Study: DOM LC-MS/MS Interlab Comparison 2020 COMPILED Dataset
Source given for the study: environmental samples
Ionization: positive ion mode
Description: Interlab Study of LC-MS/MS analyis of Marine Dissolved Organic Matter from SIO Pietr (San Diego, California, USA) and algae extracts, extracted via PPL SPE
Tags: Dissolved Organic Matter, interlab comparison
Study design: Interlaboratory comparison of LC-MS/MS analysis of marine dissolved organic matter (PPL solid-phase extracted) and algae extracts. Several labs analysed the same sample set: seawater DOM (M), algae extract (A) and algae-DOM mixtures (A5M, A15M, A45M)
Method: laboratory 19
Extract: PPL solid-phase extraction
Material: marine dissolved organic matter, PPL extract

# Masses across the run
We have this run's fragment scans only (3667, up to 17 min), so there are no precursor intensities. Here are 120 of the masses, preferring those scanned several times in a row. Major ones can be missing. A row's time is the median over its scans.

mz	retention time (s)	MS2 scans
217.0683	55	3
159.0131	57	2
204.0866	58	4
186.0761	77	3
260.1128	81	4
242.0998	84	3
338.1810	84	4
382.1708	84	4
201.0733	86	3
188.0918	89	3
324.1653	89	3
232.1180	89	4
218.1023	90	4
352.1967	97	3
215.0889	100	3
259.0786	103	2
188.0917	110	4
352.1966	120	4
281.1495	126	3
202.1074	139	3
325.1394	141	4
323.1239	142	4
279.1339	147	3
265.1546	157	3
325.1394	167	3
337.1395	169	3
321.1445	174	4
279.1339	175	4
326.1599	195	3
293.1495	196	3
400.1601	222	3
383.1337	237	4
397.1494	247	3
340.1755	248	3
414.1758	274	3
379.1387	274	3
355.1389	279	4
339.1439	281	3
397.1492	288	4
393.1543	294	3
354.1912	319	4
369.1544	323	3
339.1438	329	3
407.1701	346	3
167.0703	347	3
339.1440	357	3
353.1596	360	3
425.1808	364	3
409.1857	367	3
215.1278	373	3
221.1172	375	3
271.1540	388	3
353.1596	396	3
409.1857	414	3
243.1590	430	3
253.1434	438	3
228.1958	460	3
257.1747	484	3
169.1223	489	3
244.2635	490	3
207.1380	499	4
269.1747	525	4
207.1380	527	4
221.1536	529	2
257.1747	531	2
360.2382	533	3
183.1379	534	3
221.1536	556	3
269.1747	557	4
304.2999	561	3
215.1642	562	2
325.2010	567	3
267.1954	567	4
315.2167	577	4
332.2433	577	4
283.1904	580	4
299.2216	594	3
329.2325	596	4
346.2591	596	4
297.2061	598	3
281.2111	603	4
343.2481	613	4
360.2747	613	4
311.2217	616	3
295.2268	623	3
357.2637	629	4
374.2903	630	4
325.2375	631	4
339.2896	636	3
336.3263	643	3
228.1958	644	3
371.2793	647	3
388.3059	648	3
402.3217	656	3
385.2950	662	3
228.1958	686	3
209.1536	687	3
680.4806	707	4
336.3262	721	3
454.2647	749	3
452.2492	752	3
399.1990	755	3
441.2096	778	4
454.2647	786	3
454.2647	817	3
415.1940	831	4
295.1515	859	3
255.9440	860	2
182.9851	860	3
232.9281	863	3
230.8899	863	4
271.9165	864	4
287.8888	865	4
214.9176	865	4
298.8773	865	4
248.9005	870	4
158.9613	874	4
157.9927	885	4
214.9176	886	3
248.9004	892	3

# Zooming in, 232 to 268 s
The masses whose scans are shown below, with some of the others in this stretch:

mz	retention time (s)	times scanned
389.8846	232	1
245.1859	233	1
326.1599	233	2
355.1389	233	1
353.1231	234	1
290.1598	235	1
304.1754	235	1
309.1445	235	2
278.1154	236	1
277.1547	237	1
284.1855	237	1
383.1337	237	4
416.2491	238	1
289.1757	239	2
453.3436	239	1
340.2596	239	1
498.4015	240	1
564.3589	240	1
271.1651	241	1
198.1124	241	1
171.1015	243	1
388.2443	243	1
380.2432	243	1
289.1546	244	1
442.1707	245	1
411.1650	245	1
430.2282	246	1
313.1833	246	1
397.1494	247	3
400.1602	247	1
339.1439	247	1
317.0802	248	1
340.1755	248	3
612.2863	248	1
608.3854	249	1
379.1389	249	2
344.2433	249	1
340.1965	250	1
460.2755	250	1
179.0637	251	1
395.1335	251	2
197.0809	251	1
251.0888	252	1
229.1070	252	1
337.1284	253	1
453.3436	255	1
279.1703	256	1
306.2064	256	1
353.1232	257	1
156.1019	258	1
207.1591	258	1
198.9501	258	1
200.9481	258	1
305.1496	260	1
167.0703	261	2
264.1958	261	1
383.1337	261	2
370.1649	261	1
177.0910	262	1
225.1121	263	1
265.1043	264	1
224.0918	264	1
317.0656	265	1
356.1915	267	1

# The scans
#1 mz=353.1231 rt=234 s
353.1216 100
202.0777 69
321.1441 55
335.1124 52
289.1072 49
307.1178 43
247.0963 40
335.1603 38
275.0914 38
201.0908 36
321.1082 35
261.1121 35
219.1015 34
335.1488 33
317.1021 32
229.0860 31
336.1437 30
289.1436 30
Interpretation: C17H21O8+; most likely C17H20O8 as [M+H]+. No structure assigned.
Assigned peaks:
m/z 201.0908 C13H13O2+
m/z 219.1015 C13H15O3+
m/z 229.0860 C14H13O3+
m/z 247.0963 C14H15O4+
m/z 261.1121 C15H17O4+ (C2H4O4 lost)
m/z 275.0914 C15H15O5+ (C2H6O3 lost)
m/z 289.1072 C16H17O5+ (CH2O2 + H2O lost)
m/z 307.1178 C16H19O6+ (CH2O2 lost)
m/z 317.1021 C17H17O6+ (2 H2O lost)
m/z 335.1124 C17H19O7+ (H2O lost)
m/z 353.1216 C17H21O8+ precursor

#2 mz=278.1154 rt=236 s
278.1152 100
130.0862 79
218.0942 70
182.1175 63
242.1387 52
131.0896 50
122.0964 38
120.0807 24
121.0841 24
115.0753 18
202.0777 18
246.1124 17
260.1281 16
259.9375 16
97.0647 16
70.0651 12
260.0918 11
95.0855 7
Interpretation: C12H21ClNO4+; most likely C12H20ClNO4 as [M+H]+. No structure assigned.
Assigned peaks:
m/z 70.0651 C4H8N+
m/z 95.0855 C7H11+
m/z 97.0647 C6H9O+
m/z 115.0753 C6H11O2+
m/z 120.0807 C8H10N+
m/z 122.0964 C8H12N+
m/z 130.0862 C6H12NO2+
m/z 182.1175 C10H16NO2+ (C2H5ClO2 lost)
m/z 218.0942 C10H17ClNO2+ (C2H4O2 lost)
m/z 242.1387 C12H20NO4+ (HCl lost)
m/z 278.1152 C12H21ClNO4+ precursor

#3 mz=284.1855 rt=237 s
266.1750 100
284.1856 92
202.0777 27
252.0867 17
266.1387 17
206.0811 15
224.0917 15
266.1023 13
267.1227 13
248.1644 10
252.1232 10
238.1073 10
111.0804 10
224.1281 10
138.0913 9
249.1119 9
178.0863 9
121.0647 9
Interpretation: Ion formula C15H26NO4+; adduct and structure open.

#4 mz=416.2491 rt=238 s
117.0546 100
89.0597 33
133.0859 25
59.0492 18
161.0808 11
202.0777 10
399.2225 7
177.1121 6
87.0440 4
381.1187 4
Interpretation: Tentatively COC(=O)COCCOCCOCCOCCOCCOCCOCCO or a related isomer (C17H34O10, [M+NH4]+). Class: Carboxylic acids and derivatives.
Assigned peaks:
m/z 59.0492 C3H7O+
m/z 87.0440 C4H7O2+
m/z 89.0597 C4H9O2+
m/z 117.0546 C5H9O3+
m/z 133.0859 C6H13O3+
m/z 161.0808 C7H13O4+
m/z 177.1121 C8H17O4+
m/z 399.2225 C17H35O10+ (NH3 lost)
Ranked candidates for C17H34O10 [M+NH4]+:
COC(=O)COCCOCCOCCOCCOCCOCCOCCO, p=38%
not listed, p=62%

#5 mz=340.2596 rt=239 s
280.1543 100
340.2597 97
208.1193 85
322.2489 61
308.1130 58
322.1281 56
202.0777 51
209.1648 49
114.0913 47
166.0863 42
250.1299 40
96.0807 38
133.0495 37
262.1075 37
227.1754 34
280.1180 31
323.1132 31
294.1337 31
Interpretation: Ion formula C18H34N3O3+; adduct and structure open. This scan alone may not settle the call.

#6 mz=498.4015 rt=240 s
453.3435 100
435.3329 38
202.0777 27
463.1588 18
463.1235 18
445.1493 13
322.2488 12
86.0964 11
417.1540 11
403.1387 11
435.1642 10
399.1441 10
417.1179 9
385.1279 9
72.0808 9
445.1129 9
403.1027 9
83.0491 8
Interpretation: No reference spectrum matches. Formula: undetermined. Mass differences fit C2H7N to 453.3435. By mass alone: 86.0964 C5H12N+, 83.0491 C5H7O+, 72.0808 C4H10N+.

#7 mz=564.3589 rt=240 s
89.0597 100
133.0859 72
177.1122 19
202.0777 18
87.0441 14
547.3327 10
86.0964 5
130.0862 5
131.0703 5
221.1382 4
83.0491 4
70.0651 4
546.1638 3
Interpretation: Ion formula C24H54NO13+; adduct and structure open.
Assigned peaks:
m/z 87.0441 C4H7O2+
m/z 89.0597 C4H9O2+
m/z 131.0703 C6H11O3+
m/z 133.0859 C6H13O3+
m/z 177.1122 C8H17O4+
m/z 547.3327 C24H51O13+ (NH3 lost)

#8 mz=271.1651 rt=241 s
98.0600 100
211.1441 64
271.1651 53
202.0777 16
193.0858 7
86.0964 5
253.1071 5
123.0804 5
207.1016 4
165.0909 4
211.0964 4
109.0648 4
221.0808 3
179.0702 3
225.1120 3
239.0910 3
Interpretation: Tentative composition C13H23N2O4+. Class: Carboxylic acids and derivatives.
Assigned peaks:
m/z 86.0964 C5H12N+
m/z 98.0600 C5H8NO+
m/z 165.0909 C10H13O2+
m/z 193.0858 C11H13O3+
m/z 207.1016 C12H15O3+
m/z 211.1441 C11H19N2O2+ (C2H4O2 lost)
m/z 271.1651 C13H23N2O4+ precursor

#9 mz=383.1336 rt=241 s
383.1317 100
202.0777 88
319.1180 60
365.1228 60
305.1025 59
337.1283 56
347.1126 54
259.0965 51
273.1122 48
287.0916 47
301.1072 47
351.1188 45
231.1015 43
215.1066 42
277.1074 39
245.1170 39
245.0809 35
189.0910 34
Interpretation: C18H23O9+; most likely C18H22O9 as [M+H]+. No structure assigned.
Assigned peaks:
m/z 189.0910 C12H13O2+
m/z 215.1066 C14H15O2+
m/z 231.1015 C14H15O3+
m/z 245.0809 C14H13O4+
m/z 245.1170 C15H17O3+
m/z 259.0965 C15H15O4+
m/z 273.1122 C16H17O4+
m/z 277.1074 C15H17O5+
m/z 287.0916 C16H15O5+
m/z 301.1072 C17H17O5+
m/z 305.1025 C16H17O6+ (C2H6O3 lost)
m/z 319.1180 C17H19O6+ (CH2O2 + H2O lost)
m/z 337.1283 C17H21O7+ (CH2O2 lost)
m/z 347.1126 C18H19O7+ (2 H2O lost)
m/z 365.1228 C18H21O8+ (H2O lost)
m/z 383.1317 C18H23O9+ precursor

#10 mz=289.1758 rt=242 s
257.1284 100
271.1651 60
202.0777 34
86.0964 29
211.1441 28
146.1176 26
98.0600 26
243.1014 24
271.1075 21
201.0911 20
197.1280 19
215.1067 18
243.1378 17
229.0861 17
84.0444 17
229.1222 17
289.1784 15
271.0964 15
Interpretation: C13H25N2O5+; most likely C13H24N2O5 as [M+H]+. No structure assigned.

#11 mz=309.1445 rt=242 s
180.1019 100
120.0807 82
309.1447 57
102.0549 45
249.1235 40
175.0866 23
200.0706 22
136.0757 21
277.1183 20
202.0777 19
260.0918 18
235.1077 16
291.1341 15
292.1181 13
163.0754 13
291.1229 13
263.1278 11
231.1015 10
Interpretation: Tentatively COC(=O)CC(N)C(=O)NC(Cc1ccccc1)C(=O)OC or a related isomer (C15H20N2O5, [M+H]+).
Assigned peaks:
m/z 102.0549 C4H8NO2+
m/z 120.0807 C8H10N+
m/z 136.0757 C8H10NO+
m/z 163.0754 C10H11O2+
m/z 175.0866 C10H11N2O+
m/z 180.1019 C10H14NO2+
m/z 200.0706 C12H10NO2+
m/z 231.1015 C14H15O3+ (CH6N2O2 lost)
m/z 235.1077 C12H15N2O3+ (C3H6O2 lost)
m/z 249.1235 C13H17N2O3+ (C2H4O2 lost)
m/z 260.0918 C14H14NO4+
m/z 277.1183 C14H17N2O4+ (CH4O lost)
m/z 291.1341 C15H19N2O4+ (H2O lost)
m/z 292.1181 C15H18NO5+ (NH3 lost)
m/z 309.1447 C15H21N2O5+ precursor
Ranked candidates for C15H20N2O5 [M+H]+:
COC(=O)CC(N)C(=O)NC(Cc1ccccc1)C(=O)OC, p=49%
not listed, p=51%

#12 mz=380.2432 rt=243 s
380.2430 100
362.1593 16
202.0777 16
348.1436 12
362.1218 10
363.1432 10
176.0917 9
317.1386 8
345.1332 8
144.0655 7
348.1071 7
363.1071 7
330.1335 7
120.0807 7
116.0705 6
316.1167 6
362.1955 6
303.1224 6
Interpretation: Tentative composition C21H34NO5+. Another ion of the same compound would help confirm this.

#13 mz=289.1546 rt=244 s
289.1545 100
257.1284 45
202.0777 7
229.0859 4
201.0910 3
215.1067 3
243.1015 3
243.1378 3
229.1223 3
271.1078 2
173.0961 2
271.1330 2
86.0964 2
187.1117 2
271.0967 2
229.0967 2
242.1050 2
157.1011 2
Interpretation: C16H21N2O3+; most likely C16H20N2O3 as [M+H]+. No structure assigned.
Assigned peaks:
m/z 86.0964 C5H12N+
m/z 173.0961 C12H13O+
m/z 187.1117 C13H15O+
m/z 201.0910 C13H13O2+ (C3H8N2O lost)
m/z 215.1067 C14H15O2+ (C2H6N2O lost)
m/z 229.0859 C14H13O3+ (C2H8N2 lost)
m/z 229.0967 C13H13N2O2+ (C3H8O lost)
m/z 229.1223 C15H17O2+ (CH4N2O lost)
m/z 243.1015 C15H15O3+ (CH6N2 lost)
m/z 257.1284 C15H17N2O2+ (CH4O lost)
m/z 289.1545 C16H21N2O3+ precursor
Ranked candidates for C16H20N2O3 [M+H]+:
COC(=O)c1ccc(C)cc1C1=NC(C)(C(C)C)C(=O)N1, p=6%
Imazamethabenz methyl (meta), COC(=O)c1cc(C)ccc1C1=NC(C)(C(C)C)C(=O)N1, p=4%
not listed, p=90%

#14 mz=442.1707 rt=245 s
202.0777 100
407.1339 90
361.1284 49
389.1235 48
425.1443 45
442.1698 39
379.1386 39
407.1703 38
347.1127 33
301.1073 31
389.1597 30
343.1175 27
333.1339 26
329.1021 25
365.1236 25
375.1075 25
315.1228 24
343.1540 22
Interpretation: Ion formula C20H28NO10+; adduct and structure open.
Assigned peaks:
m/z 301.1073 C17H17O5+
m/z 315.1228 C18H19O5+
m/z 329.1021 C18H17O6+
m/z 333.1339 C18H21O6+
m/z 343.1175 C19H19O6+
m/z 347.1127 C18H19O7+
m/z 361.1284 C19H21O7+
m/z 365.1236 C18H21O8+ (C2H7NO2 lost)
m/z 375.1075 C19H19O8+
m/z 379.1386 C19H23O8+ (CH5NO2 lost)
m/z 389.1235 C20H21O8+ (2 H2O + NH3 lost)
m/z 407.1339 C20H23O9+ (H2O + NH3 lost)
m/z 425.1443 C20H25O10+ (NH3 lost)
m/z 442.1698 C20H28NO10+ precursor

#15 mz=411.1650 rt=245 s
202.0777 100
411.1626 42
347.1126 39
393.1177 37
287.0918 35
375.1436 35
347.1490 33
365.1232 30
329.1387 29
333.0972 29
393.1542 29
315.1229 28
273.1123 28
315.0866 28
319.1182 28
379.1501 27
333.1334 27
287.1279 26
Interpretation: C20H27O9+; most likely C20H26O9 as [M+H]+. No structure assigned.
Assigned peaks:
m/z 273.1123 C16H17O4+
m/z 287.1279 C17H19O4+
m/z 315.0866 C17H15O6+
m/z 315.1229 C18H19O5+
m/z 319.1182 C17H19O6+ (C3H8O3 lost)
m/z 329.1387 C19H21O5+
m/z 333.0972 C17H17O7+
m/z 333.1334 C18H21O6+ (C2H6O3 lost)
m/z 347.1126 C18H19O7+
m/z 347.1490 C19H23O6+ (CH2O2 + H2O lost)
m/z 365.1232 C18H21O8+ (C2H6O lost)
m/z 375.1436 C20H23O7+ (2 H2O lost)
m/z 393.1542 C20H25O8+ (H2O lost)
m/z 411.1626 C20H27O9+ precursor

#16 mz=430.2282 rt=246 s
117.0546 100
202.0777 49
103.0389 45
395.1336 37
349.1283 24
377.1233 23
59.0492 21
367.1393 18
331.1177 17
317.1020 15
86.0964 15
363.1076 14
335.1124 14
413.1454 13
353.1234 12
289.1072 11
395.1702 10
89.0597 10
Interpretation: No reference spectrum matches. Formula: undetermined. By mass alone: 117.0546 C5H9O3+, 103.0389 C4H7O3+, 89.0597 C4H9O2+, 86.0964 C5H12N+, 59.0492 C3H7O+.

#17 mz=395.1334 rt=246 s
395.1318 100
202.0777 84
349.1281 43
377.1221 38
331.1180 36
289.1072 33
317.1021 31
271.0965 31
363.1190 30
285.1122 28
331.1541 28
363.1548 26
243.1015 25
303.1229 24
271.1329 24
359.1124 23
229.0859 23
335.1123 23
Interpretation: Ion formula C19H23O9+; adduct and structure open.
Assigned peaks:
m/z 229.0859 C14H13O3+
m/z 243.1015 C15H15O3+
m/z 271.0965 C16H15O4+
m/z 271.1329 C17H19O3+
m/z 285.1122 C17H17O4+
m/z 289.1072 C16H17O5+
m/z 303.1229 C17H19O5+ (C2H4O4 lost)
m/z 317.1021 C17H17O6+ (C2H6O3 lost)
m/z 331.1180 C18H19O6+ (CH2O2 + H2O lost)
m/z 335.1123 C17H19O7+ (C2H4O2 lost)
m/z 349.1281 C18H21O7+ (CH2O2 lost)
m/z 359.1124 C19H19O7+ (2 H2O lost)
m/z 377.1221 C19H21O8+ (H2O lost)
m/z 395.1318 C19H23O9+ precursor

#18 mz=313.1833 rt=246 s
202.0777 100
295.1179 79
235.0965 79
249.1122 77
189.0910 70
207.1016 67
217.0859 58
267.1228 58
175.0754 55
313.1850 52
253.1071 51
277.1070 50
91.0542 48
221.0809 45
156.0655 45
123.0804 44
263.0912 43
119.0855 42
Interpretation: Tentative composition C17H29O3S+. This scan alone may not settle the call.
Assigned peaks:
m/z 91.0542 C7H7+
m/z 119.0855 C9H11+
m/z 207.1016 C12H15O3+
m/z 313.1850 C17H29O3S+ precursor

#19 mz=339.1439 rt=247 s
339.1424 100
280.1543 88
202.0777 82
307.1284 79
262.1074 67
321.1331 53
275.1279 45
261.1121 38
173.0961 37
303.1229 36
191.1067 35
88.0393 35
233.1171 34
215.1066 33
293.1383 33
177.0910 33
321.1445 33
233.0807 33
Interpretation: C17H23O7+; most likely C17H22O7 as [M+H]+. No structure assigned.
Assigned peaks:
m/z 173.0961 C12H13O+
m/z 177.0910 C11H13O2+
m/z 191.1067 C12H15O2+
m/z 215.1066 C14H15O2+
m/z 233.0807 C13H13O4+
m/z 233.1171 C14H17O3+
m/z 261.1121 C15H17O4+ (C2H6O3 lost)
m/z 275.1279 C16H19O4+ (CH2O2 + H2O lost)
m/z 293.1383 C16H21O5+ (CH2O2 lost)
m/z 303.1229 C17H19O5+ (2 H2O lost)
m/z 321.1331 C17H21O6+ (H2O lost)
m/z 339.1424 C17H23O7+ precursor

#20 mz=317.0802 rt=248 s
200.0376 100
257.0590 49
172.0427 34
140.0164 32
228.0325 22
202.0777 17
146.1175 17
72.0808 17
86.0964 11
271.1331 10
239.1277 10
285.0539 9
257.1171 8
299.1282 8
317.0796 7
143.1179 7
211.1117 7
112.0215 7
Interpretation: C12H17N2O6S+; most likely C12H16N2O6S as [M+H]+. No structure assigned.
Assigned peaks:
m/z 72.0808 C4H10N+
m/z 86.0964 C5H12N+
m/z 112.0215 C5H6NS+
m/z 140.0164 C6H6NOS+
m/z 172.0427 C7H10NO2S+
m/z 200.0376 C8H10NO3S+
m/z 228.0325 C9H10NO4S+ (C3H7NO2 lost)
m/z 257.0590 C10H13N2O4S+ (C2H4O2 lost)
m/z 285.0539 C11H13N2O5S+ (CH4O lost)
m/z 317.0796 C12H17N2O6S+ precursor

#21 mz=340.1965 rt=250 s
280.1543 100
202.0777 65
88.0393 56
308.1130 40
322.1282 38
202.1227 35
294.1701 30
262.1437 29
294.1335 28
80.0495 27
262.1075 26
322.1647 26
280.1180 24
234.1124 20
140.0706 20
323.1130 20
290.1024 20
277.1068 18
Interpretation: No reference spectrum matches. Formula: undetermined. By mass alone: 140.0706 C7H10NO2+, 88.0393 C3H6NO2+, 80.0495 C5H6N+.

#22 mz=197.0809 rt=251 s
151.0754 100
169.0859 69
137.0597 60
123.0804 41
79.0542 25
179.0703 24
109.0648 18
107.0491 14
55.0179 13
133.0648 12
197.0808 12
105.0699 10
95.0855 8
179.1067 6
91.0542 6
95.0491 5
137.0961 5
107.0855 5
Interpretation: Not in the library, but it fragments like a known compound (CC(C(=O)O)=C1CCC2(C)CCC(=O)C(C)C2C1=O) offset by -68.0626 = -C5H8. So [M+H]+ of C10H12O4. The link is tentative.
Assigned peaks:
m/z 55.0179 C3H3O+
m/z 79.0542 C6H7+
m/z 91.0542 C7H7+
m/z 95.0491 C6H7O+
m/z 95.0855 C7H11+
m/z 105.0699 C8H9+ (C2H4O4 lost)
m/z 107.0491 C7H7O+ (C3H6O3 lost)
m/z 107.0855 C8H11+ (C2H2O4 lost)
m/z 109.0648 C7H9O+ (C3H4O3 lost)
m/z 133.0648 C9H9O+ (CH2O2 + H2O lost)
m/z 137.0597 C8H9O2+ (C2H4O2 lost)
m/z 151.0754 C9H11O2+ (CH2O2 lost)
m/z 169.0859 C9H13O3+ (CO lost)
m/z 179.0703 C10H11O3+ (H2O lost)
m/z 197.0808 C10H13O4+ precursor

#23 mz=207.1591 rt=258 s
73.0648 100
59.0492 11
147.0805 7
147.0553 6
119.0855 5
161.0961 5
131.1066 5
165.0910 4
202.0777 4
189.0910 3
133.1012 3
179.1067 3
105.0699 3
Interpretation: C10H23O4+; most likely C10H22O4 as [M+H]+. No structure assigned. This scan alone may not settle the call.
Assigned peaks:
m/z 59.0492 C3H7O+
m/z 73.0648 C4H9O+
m/z 119.0855 C9H11+
m/z 131.1066 C7H15O2+ (C3H8O2 lost)

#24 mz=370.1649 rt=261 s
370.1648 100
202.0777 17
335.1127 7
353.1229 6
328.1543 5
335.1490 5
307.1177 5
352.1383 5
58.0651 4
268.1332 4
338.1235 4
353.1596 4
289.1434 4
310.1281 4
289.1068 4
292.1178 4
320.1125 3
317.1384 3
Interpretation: [M+H]+ of C21H23NO5: Diacetylmorphine (Heroin), CC(=O)Oc1ccc2c3c1OC1C(OC(C)=O)C=CC4C(C2)N(C)CCC341, or an isomer much like it.
Assigned peaks:
m/z 58.0651 C3H8N+
m/z 268.1332 C17H18NO2+
m/z 289.1068 C16H17O5+ (C5H7N lost)
m/z 289.1434 C17H21O4+ (C4H3NO lost)
m/z 292.1178 C15H18NO5+ (C6H6 lost)
m/z 317.1384 C18H21O5+ (C3H3N lost)
m/z 328.1543 C19H22NO4+ (C2H2O lost)
m/z 370.1648 C21H24NO5+ precursor
Ranked candidates for C21H23NO5 [M+H]+:
Diacetylmorphine (Heroin), CC(=O)Oc1ccc2c3c1OC1C(OC(C)=O)C=CC4C(C2)N(C)CCC341, p=12%
not listed, p=88%

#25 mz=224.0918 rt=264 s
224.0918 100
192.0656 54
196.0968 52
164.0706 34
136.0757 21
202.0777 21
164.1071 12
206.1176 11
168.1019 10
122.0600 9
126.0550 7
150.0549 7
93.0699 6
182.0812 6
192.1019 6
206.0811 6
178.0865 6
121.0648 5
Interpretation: Ion formula C11H14NO4+; adduct and structure open.
Assigned peaks:
m/z 93.0699 C7H9+
m/z 121.0648 C8H9O+
m/z 122.0600 C7H8NO+
m/z 126.0550 C6H8NO2+ (C5H6O2 lost)
m/z 136.0757 C8H10NO+ (C3H4O3 lost)
m/z 150.0549 C8H8NO2+ (C3H6O2 lost)
m/z 164.0706 C9H10NO2+ (C2H4O2 lost)
m/z 168.1019 C9H14NO2+ (C2O2 lost)
m/z 178.0865 C10H12NO2+ (CH2O2 lost)
m/z 182.0812 C9H12NO3+ (C2H2O lost)
m/z 192.0656 C10H10NO3+ (CH4O lost)
m/z 196.0968 C10H14NO3+ (CO lost)
m/z 206.0811 C11H12NO3+ (H2O lost)
m/z 224.0918 C11H14NO4+ precursor

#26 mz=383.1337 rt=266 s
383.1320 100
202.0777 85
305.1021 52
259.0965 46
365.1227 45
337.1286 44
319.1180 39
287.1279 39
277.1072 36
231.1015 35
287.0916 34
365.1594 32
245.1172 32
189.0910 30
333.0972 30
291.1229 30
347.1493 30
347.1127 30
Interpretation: Ion formula C18H23O9+; adduct and structure open.
Assigned peaks:
m/z 189.0910 C12H13O2+
m/z 231.1015 C14H15O3+
m/z 245.1172 C15H17O3+
m/z 259.0965 C15H15O4+
m/z 277.1072 C15H17O5+
m/z 287.0916 C16H15O5+
m/z 287.1279 C17H19O4+ (CH4O5 lost)
m/z 291.1229 C16H19O5+ (C2H4O4 lost)
m/z 305.1021 C16H17O6+ (C2H6O3 lost)
m/z 319.1180 C17H19O6+ (CH2O2 + H2O lost)
m/z 333.0972 C17H17O7+
m/z 337.1286 C17H21O7+ (CH2O2 lost)
m/z 347.1127 C18H19O7+ (2 H2O lost)
m/z 365.1227 C18H21O8+ (H2O lost)
m/z 383.1320 C18H23O9+ precursor

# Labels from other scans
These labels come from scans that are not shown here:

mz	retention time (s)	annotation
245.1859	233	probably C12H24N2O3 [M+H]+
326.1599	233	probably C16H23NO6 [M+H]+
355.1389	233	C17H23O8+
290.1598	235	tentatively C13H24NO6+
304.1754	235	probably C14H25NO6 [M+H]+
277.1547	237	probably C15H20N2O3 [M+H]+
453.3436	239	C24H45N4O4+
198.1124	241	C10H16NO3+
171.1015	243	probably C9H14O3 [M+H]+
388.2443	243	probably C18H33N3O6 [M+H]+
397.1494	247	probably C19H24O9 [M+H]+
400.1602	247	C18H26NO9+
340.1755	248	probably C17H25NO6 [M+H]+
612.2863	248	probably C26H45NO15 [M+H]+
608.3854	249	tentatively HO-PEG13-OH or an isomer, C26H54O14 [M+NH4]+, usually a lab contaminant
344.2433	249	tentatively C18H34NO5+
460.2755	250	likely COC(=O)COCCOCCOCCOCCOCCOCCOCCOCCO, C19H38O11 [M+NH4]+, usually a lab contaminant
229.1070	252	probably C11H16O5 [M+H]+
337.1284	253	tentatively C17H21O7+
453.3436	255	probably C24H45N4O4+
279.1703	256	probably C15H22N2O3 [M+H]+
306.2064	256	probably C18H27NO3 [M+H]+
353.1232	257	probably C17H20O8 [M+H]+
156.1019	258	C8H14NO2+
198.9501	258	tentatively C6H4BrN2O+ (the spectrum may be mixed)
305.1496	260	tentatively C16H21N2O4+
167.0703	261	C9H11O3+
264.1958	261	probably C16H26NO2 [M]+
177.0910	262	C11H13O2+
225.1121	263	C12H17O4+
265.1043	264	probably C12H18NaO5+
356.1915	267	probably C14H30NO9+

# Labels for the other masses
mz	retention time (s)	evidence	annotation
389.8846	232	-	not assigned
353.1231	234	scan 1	probably C17H20O8 [M+H]+
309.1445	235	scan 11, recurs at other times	tentatively COC(=O)CC(N)C(=O)NC(Cc1ccccc1)C(=O)OC or an isomer, C15H20N2O5 [M+H]+ (perhaps background, or a peak's tail)
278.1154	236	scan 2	probably C12H20ClNO4 [M+H]+
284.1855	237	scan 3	probably C15H26NO4+
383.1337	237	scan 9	probably C18H22O9 [M+H]+
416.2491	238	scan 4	tentatively COC(=O)COCCOCCOCCOCCOCCOCCOCCO or an isomer, C17H34O10 [M+NH4]+, usually a lab contaminant
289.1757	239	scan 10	probably C13H24N2O5 [M+H]+
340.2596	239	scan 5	probably C18H34N3O3+
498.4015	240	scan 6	not assigned
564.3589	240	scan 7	C24H54NO13+
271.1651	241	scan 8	tentatively C13H23N2O4+
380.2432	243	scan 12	tentatively C21H34NO5+
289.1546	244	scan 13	probably C16H20N2O3 [M+H]+
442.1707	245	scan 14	C20H28NO10+
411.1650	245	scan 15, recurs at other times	probably C20H26O9 [M+H]+ (perhaps background, or a peak's tail)
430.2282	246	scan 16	not assigned
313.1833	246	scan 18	tentatively C17H29O3S+
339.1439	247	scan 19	probably C17H22O7 [M+H]+
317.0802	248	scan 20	probably C12H16N2O6S [M+H]+
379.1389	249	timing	probably [M+H-H2O]+ of the molecule that gives 397.1494 (C19H24O9)
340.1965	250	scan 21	not assigned
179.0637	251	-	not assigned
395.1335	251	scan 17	C19H23O9+
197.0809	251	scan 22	probably C10H12O4 [M+H]+
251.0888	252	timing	probably [M+Na]+ of the molecule that gives 229.1070 (C11H16O5)
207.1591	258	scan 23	probably C10H22O4 [M+H]+
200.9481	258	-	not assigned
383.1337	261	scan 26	C18H23O9+
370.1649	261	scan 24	Diacetylmorphine (Heroin) or an isomer, C21H23NO5 [M+H]+
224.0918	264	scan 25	C11H14NO4+
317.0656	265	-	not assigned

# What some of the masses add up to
- At 247 s, 2 masses probably come from one molecule, C19H24O9: 397.1494 [M+H]+ and 379.1389 [M+H-H2O]+.
- At 252 s, 2 masses probably come from one molecule, C11H16O5: 229.1070 [M+H]+ and 251.0888 [M+Na]+.